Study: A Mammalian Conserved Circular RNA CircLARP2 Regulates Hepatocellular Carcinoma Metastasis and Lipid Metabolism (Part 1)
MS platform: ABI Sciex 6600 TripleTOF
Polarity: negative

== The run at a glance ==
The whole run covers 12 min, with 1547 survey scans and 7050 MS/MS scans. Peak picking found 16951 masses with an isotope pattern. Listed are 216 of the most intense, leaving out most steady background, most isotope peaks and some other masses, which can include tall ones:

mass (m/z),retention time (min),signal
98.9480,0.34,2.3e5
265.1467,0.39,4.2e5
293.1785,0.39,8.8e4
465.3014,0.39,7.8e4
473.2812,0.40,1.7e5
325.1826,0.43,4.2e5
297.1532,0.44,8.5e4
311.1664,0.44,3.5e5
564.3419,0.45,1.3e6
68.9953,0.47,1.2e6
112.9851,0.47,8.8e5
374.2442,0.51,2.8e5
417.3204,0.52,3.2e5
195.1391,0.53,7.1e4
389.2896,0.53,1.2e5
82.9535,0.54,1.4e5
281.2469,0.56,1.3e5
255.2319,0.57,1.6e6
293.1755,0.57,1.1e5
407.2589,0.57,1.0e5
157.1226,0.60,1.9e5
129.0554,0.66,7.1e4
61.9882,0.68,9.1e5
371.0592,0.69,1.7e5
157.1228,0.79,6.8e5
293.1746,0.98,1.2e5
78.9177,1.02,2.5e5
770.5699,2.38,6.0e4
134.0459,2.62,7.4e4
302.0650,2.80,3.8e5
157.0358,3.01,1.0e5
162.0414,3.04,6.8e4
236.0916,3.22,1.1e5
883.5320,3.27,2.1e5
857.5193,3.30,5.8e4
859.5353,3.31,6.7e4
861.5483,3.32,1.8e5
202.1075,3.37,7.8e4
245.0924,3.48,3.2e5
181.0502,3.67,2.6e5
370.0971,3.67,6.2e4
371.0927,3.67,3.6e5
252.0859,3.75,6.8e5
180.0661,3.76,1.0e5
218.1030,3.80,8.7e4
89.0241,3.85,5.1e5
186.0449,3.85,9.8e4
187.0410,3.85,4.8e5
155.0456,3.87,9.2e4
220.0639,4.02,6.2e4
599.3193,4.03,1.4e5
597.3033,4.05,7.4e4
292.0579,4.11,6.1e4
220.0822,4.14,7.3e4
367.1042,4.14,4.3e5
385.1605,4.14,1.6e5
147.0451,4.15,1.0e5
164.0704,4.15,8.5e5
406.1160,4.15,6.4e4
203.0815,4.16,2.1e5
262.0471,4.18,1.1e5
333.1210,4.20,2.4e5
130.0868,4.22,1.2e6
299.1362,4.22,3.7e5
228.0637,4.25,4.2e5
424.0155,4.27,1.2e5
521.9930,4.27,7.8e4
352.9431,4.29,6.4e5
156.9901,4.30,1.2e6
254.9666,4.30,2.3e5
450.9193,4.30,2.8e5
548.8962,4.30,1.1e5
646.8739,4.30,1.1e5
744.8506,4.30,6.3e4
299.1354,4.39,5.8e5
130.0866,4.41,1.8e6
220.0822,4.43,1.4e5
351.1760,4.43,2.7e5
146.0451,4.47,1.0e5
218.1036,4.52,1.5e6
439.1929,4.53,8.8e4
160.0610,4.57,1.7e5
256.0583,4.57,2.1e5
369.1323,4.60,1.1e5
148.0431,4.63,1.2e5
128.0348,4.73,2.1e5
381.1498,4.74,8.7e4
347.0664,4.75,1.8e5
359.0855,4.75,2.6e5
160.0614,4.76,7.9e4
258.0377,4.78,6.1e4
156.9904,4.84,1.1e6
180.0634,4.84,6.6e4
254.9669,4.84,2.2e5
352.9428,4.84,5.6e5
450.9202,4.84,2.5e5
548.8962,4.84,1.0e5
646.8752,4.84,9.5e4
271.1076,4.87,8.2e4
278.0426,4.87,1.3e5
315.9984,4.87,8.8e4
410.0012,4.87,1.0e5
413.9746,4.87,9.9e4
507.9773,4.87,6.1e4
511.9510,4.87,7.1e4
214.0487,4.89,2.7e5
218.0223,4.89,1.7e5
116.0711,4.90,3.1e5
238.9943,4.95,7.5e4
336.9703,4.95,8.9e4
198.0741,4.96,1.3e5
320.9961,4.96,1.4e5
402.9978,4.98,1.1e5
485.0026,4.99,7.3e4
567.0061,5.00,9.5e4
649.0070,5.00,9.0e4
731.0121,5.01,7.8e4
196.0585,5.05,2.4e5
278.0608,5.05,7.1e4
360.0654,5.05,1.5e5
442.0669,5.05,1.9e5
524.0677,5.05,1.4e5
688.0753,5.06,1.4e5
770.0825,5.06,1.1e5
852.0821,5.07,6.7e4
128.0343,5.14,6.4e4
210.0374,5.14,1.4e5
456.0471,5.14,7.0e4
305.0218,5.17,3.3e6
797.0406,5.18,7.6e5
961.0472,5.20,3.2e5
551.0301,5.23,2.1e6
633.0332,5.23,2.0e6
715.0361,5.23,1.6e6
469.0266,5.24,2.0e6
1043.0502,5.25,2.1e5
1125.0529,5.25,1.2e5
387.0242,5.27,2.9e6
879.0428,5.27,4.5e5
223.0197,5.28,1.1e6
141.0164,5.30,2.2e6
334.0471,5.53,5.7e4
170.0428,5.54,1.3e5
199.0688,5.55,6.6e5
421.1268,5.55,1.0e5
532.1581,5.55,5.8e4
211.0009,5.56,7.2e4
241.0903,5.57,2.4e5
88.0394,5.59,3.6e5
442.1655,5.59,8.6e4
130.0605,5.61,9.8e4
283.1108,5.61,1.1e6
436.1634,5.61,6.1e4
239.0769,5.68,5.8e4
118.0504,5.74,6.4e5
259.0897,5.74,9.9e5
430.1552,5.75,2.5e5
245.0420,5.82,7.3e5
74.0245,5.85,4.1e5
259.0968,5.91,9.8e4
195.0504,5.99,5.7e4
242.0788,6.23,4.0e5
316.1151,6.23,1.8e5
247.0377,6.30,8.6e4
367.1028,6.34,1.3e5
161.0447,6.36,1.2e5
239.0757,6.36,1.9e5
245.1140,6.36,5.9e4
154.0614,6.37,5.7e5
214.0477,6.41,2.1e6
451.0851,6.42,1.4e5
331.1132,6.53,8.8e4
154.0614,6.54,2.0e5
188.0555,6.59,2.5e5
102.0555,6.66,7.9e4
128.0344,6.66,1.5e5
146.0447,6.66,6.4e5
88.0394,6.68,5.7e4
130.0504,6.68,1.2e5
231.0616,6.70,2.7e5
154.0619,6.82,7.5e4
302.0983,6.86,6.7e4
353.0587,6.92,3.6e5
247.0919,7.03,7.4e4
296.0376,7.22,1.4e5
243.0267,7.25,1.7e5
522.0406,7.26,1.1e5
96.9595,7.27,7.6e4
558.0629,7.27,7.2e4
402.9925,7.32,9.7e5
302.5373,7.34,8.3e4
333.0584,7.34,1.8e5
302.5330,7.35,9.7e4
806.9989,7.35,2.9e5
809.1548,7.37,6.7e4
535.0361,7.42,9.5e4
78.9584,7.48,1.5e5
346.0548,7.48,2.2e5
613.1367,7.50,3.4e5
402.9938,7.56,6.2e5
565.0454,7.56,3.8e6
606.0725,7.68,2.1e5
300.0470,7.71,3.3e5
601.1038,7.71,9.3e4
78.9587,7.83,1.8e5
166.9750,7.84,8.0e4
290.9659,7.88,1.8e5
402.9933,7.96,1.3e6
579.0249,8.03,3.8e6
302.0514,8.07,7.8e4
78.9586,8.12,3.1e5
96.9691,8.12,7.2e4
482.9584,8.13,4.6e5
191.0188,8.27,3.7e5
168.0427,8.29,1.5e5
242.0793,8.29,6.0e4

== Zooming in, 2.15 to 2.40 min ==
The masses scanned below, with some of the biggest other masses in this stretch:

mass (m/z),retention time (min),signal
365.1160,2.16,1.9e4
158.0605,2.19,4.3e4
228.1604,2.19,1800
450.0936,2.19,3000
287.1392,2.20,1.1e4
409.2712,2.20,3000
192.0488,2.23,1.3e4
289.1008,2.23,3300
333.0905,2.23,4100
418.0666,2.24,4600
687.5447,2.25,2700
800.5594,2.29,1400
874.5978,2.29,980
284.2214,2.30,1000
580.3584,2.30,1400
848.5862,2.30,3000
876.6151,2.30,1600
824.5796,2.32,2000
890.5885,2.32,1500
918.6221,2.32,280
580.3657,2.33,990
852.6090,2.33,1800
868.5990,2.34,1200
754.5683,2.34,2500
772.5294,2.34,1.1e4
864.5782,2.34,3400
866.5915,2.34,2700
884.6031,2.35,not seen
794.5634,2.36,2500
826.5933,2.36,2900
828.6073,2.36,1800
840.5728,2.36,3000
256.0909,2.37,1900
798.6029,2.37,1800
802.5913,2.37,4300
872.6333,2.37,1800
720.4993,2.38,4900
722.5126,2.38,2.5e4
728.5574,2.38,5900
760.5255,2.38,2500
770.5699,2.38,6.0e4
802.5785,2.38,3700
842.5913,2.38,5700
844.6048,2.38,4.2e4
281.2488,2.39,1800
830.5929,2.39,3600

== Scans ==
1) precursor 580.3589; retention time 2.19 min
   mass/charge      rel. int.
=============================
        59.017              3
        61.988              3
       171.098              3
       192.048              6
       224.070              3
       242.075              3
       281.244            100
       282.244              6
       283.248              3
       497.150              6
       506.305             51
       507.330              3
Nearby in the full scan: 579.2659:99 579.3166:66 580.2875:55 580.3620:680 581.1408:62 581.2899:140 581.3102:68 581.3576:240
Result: Ion formula C28H55NO9P-; adduct and structure open. This scan alone may not settle the call. Some main peaks are unassigned, so the spectrum may be mixed.

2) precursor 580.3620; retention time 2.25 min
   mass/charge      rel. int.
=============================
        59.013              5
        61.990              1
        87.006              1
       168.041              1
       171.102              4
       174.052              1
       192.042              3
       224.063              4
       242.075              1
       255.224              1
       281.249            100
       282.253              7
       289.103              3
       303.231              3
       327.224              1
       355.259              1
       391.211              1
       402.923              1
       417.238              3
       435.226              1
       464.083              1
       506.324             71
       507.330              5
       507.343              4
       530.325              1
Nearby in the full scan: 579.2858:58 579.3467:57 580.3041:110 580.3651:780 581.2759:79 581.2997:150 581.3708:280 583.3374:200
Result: Tentatively the lipid LPC 18:1 (C26H52NO7P, [M+CH3COO]-). Confidence 0.57.
Peaks:
- m/z 507.343 C26H52O7P-
- m/z 506.324 C25H49NO7P-
- m/z 281.249 C18H33O2-
- m/z 171.102 C9H15O3-
- m/z 59.013 C2H3O2-

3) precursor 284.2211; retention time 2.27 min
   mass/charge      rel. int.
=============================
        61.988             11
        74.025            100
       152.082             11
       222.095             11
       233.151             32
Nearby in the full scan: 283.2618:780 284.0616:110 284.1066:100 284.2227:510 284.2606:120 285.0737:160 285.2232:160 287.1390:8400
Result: Ion formula probably C16H30NO3-. Confidence 0.83. The spectrum may be mixed.
Peaks:
- m/z 74.025 C2H4NO2-

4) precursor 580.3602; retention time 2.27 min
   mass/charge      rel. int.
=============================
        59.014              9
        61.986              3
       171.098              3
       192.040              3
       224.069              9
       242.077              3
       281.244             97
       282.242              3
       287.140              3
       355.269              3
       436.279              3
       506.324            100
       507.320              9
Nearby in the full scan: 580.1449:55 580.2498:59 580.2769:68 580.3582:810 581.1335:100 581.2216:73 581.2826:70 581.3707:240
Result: Tentatively the lipid LPC 18:1 (C26H52NO7P, [M+CH3COO]-). Confidence 0.57.
Peaks:
- m/z 506.324 C25H49NO7P-
- m/z 224.069 C7H15NO5P-
- m/z 59.014 C2H3O2-

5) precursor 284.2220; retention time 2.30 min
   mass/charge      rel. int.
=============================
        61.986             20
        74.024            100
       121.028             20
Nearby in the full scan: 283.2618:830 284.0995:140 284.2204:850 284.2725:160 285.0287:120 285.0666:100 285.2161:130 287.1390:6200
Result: Ion formula C16H30NO3-; adduct and structure open. Confidence 0.90. Likely class: Carboxylic acids and derivatives. This scan alone may not settle the call.
Peaks:
- m/z 121.028 C7H5O2-
- m/z 74.024 C2H4NO2-

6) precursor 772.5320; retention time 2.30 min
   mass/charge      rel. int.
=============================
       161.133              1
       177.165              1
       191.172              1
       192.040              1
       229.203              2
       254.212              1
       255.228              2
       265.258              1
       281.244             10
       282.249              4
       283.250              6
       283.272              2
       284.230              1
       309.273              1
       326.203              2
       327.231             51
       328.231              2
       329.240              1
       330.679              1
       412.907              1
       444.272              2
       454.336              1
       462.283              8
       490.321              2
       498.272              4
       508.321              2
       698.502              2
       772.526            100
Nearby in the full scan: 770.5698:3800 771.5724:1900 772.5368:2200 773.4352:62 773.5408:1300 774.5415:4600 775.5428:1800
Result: Tentatively the lipid PE O-40:8 (C45H76NO7P, [M-H]-). This scan alone may not settle the call. Confidence 0.69.

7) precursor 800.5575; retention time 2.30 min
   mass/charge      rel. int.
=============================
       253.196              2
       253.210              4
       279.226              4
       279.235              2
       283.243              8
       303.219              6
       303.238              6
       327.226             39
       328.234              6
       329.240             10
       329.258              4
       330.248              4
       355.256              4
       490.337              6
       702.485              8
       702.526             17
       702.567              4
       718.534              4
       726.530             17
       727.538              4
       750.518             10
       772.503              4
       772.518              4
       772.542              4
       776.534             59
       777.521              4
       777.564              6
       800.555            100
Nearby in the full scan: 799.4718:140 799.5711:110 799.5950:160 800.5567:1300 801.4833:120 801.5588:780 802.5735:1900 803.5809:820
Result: Ion formula probably C47H79NO7P-. This scan alone may not settle the call. Confidence 0.81.
Peaks:
- m/z 800.555 precursor
- m/z 750.518 C46H73NO5P-
- m/z 718.534 C46H73NO3P-
- m/z 702.485 C41H69NO6P-
- m/z 283.243 C21H31-

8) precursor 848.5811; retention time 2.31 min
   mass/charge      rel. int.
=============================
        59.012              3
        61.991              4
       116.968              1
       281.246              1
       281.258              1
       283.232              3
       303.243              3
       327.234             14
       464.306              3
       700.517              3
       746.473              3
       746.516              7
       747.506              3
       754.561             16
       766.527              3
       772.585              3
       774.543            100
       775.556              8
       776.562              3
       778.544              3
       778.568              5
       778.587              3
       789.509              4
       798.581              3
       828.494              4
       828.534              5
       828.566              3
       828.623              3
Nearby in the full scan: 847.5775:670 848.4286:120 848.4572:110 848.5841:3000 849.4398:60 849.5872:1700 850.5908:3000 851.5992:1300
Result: Ion formula probably C48H83NO9P-. This scan alone may not settle the call. Confidence 0.82.
Peaks:
- m/z 774.543 C45H77NO7P-
- m/z 327.234 C22H31O2-

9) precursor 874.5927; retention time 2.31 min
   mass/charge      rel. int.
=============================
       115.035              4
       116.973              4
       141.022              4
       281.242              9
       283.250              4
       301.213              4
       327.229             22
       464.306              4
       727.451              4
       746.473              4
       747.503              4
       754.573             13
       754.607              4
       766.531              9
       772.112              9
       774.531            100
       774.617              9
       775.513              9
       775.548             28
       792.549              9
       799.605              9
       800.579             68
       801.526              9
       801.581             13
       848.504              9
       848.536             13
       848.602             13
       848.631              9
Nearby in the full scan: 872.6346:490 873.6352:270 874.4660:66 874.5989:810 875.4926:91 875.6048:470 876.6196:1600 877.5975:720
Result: Ion formula probably C50H85NO9P-. This scan alone may not settle the call.

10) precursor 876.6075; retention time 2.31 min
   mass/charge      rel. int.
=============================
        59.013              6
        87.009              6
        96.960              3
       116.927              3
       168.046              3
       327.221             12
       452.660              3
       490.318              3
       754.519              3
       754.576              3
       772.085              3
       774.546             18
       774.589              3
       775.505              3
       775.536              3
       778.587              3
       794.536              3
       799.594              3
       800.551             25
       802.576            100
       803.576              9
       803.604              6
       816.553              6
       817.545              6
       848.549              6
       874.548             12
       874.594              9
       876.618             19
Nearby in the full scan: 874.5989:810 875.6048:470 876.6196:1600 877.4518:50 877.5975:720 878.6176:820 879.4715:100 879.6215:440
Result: Small ions: 87.009 C3H3O3-, 59.013 C2H3O2-. Formula: undetermined. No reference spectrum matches.

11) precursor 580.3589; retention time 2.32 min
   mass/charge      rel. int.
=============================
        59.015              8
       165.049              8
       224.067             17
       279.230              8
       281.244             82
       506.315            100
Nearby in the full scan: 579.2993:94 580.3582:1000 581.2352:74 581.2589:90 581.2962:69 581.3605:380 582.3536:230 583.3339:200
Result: Ion formula probably C28H55NO9P-. Some main peaks are unassigned, so the spectrum may be mixed.

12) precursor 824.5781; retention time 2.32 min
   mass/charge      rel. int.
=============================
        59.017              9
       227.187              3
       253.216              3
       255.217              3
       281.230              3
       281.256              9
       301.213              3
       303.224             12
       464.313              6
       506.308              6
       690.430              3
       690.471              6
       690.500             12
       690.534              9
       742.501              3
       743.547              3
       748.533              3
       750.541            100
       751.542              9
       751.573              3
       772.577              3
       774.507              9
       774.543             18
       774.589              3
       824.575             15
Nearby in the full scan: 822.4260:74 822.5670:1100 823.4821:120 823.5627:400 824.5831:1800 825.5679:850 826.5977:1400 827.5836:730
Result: Ion formula probably C46H83NO9P-. Confidence 0.88. Likely class: Glycerophospholipids.
Peaks:
- m/z 824.575 precursor
- m/z 774.543 C45H77NO7P-
- m/z 750.541 C43H77NO7P-
- m/z 690.471 C36H69NO9P-
- m/z 464.313 C23H47NO6P-

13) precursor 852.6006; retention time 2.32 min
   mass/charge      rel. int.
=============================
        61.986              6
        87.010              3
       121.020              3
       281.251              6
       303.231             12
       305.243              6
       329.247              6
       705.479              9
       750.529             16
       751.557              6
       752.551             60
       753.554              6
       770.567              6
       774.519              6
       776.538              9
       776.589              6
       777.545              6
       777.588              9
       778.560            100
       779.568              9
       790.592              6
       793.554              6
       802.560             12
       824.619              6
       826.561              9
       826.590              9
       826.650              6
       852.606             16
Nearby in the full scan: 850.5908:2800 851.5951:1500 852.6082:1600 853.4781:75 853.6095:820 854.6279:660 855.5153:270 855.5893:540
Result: Ion formula probably C48H85NO9P-. The selected precursor is its M+2 isotope peak.

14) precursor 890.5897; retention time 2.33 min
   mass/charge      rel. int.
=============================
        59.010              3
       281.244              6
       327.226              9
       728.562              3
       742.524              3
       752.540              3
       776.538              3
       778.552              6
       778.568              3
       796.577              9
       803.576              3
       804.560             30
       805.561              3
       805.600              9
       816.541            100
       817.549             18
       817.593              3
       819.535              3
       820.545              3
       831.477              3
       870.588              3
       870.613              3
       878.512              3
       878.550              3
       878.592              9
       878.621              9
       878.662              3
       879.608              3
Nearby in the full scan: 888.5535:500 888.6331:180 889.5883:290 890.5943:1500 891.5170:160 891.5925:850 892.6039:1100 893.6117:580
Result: Ion formula C50H85NO10P-; adduct and structure open.

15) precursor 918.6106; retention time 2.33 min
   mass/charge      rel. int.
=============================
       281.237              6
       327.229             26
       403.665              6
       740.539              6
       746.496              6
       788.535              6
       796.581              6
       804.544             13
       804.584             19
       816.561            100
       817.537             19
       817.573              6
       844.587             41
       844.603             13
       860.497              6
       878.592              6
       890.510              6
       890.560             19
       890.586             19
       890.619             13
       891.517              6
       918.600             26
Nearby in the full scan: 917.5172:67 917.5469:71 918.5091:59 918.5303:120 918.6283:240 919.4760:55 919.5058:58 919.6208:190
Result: Precursor loses CO to 890.619, C2H4 to 890.586. Formula: undetermined. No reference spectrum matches.

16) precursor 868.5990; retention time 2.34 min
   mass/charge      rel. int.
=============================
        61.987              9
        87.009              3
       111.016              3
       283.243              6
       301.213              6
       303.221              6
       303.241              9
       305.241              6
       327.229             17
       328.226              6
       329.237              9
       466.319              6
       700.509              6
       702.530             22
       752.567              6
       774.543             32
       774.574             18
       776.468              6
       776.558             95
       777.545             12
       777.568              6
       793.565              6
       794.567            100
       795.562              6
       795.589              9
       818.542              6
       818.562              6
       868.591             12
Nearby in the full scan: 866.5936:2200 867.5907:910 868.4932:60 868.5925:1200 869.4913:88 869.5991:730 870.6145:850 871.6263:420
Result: Tentatively the lipid PC 38:4 (C46H84NO8P, [M+CH3COO]-). This scan alone may not settle the call. Confidence 0.69.
Peaks:
- m/z 795.589 C46H84O8P-
- m/z 794.567 C45H81NO8P-
- m/z 777.568 C42H82O10P-
- m/z 777.545 C45H78O8P-
- m/z 776.558 C45H79NO7P-
- m/z 774.574 C46H81NO6P-
- m/z 774.543 C45H77NO7P-
- m/z 466.319 C26H44NO6-
- m/z 327.229 C15H36O5P-
- m/z 283.243 C21H31-

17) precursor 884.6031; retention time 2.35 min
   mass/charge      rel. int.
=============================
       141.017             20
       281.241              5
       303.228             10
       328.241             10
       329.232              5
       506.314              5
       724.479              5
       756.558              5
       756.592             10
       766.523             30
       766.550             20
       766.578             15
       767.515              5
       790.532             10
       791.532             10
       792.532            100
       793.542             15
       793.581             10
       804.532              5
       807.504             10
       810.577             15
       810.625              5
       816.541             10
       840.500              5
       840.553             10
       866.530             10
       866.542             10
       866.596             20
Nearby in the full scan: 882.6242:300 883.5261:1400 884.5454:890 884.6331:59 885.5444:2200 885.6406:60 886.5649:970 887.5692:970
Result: Ion formula probably C48H87NO11P-. This ion alone may not settle the call. Confidence 0.55.
Peaks:
- m/z 866.596 C48H85NO10P-
- m/z 816.541 C43H79NO11P-
- m/z 793.542 C45H78O9P-
- m/z 790.532 C45H77NO8P-
- m/z 724.479 C36H71NO11P-
- m/z 506.314 C28H44NO7-
- m/z 329.232 C18H33O5-

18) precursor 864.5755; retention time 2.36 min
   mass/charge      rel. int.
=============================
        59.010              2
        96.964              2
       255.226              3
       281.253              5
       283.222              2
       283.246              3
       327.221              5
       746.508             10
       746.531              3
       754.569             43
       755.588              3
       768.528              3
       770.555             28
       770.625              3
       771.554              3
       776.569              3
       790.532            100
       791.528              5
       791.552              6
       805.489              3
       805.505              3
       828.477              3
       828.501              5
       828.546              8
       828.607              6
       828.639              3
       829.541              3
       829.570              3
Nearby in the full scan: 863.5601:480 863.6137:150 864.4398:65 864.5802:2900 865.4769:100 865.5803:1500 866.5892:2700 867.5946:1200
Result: Ion formula C46H84NNaO10P-; adduct and structure open. This ion alone may not settle the call. Confidence 0.91.
Peaks:
- m/z 791.528 C45H76O9P-

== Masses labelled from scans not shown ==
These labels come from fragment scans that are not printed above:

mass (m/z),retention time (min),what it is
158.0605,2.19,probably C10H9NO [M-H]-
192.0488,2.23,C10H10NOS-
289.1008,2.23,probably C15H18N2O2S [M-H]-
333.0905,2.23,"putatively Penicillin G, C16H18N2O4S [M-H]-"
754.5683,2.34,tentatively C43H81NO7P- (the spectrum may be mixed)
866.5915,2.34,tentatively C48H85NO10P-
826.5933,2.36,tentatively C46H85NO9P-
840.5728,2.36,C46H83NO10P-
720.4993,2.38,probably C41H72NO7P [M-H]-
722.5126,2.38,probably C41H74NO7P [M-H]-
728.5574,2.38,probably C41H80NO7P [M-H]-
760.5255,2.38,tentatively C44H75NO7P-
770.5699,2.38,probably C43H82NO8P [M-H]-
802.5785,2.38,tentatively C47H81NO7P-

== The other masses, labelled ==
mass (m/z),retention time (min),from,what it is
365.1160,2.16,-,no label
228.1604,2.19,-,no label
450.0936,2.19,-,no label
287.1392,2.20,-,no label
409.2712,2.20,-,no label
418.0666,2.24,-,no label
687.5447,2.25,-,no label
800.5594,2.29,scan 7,tentatively C47H79NO7P-
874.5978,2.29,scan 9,tentatively C50H85NO9P-
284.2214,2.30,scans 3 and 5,tentatively C16H30NO3- (the spectrum may be mixed)
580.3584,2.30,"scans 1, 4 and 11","tentatively LPC 18:1, C26H52NO7P [M+CH3COO]-"
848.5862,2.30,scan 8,tentatively C48H83NO9P-
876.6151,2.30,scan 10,no label
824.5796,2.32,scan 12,tentatively C46H83NO9P-
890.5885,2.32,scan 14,probably C50H85NO10P-
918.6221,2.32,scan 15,no label
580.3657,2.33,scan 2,"tentatively LPC 18:1, C26H52NO7P [M+CH3COO]-"
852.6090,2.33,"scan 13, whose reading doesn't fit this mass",no label
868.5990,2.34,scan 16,"tentatively PC 38:4, C46H84NO8P [M+CH3COO]-"
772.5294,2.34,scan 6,"tentatively PE O-40:8, C45H76NO7P [M-H]-"
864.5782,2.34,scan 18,probably C46H84NNaO10P-
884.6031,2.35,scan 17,"tentatively C48H87NO11P- (not in the survey scan, so doubtful)"
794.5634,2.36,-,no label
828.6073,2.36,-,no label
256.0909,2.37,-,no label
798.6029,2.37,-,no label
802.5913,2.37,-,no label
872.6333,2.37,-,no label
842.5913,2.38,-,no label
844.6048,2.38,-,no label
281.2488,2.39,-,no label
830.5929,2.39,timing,probably [M+CH3COO]- of the molecule that gives 770.5699 (C43H82NO8P)

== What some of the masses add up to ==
- At 2.38 min, 2 masses probably come from one molecule, C43H82NO8P: 770.5699 [M-H]- and 830.5929 [M+CH3COO]-.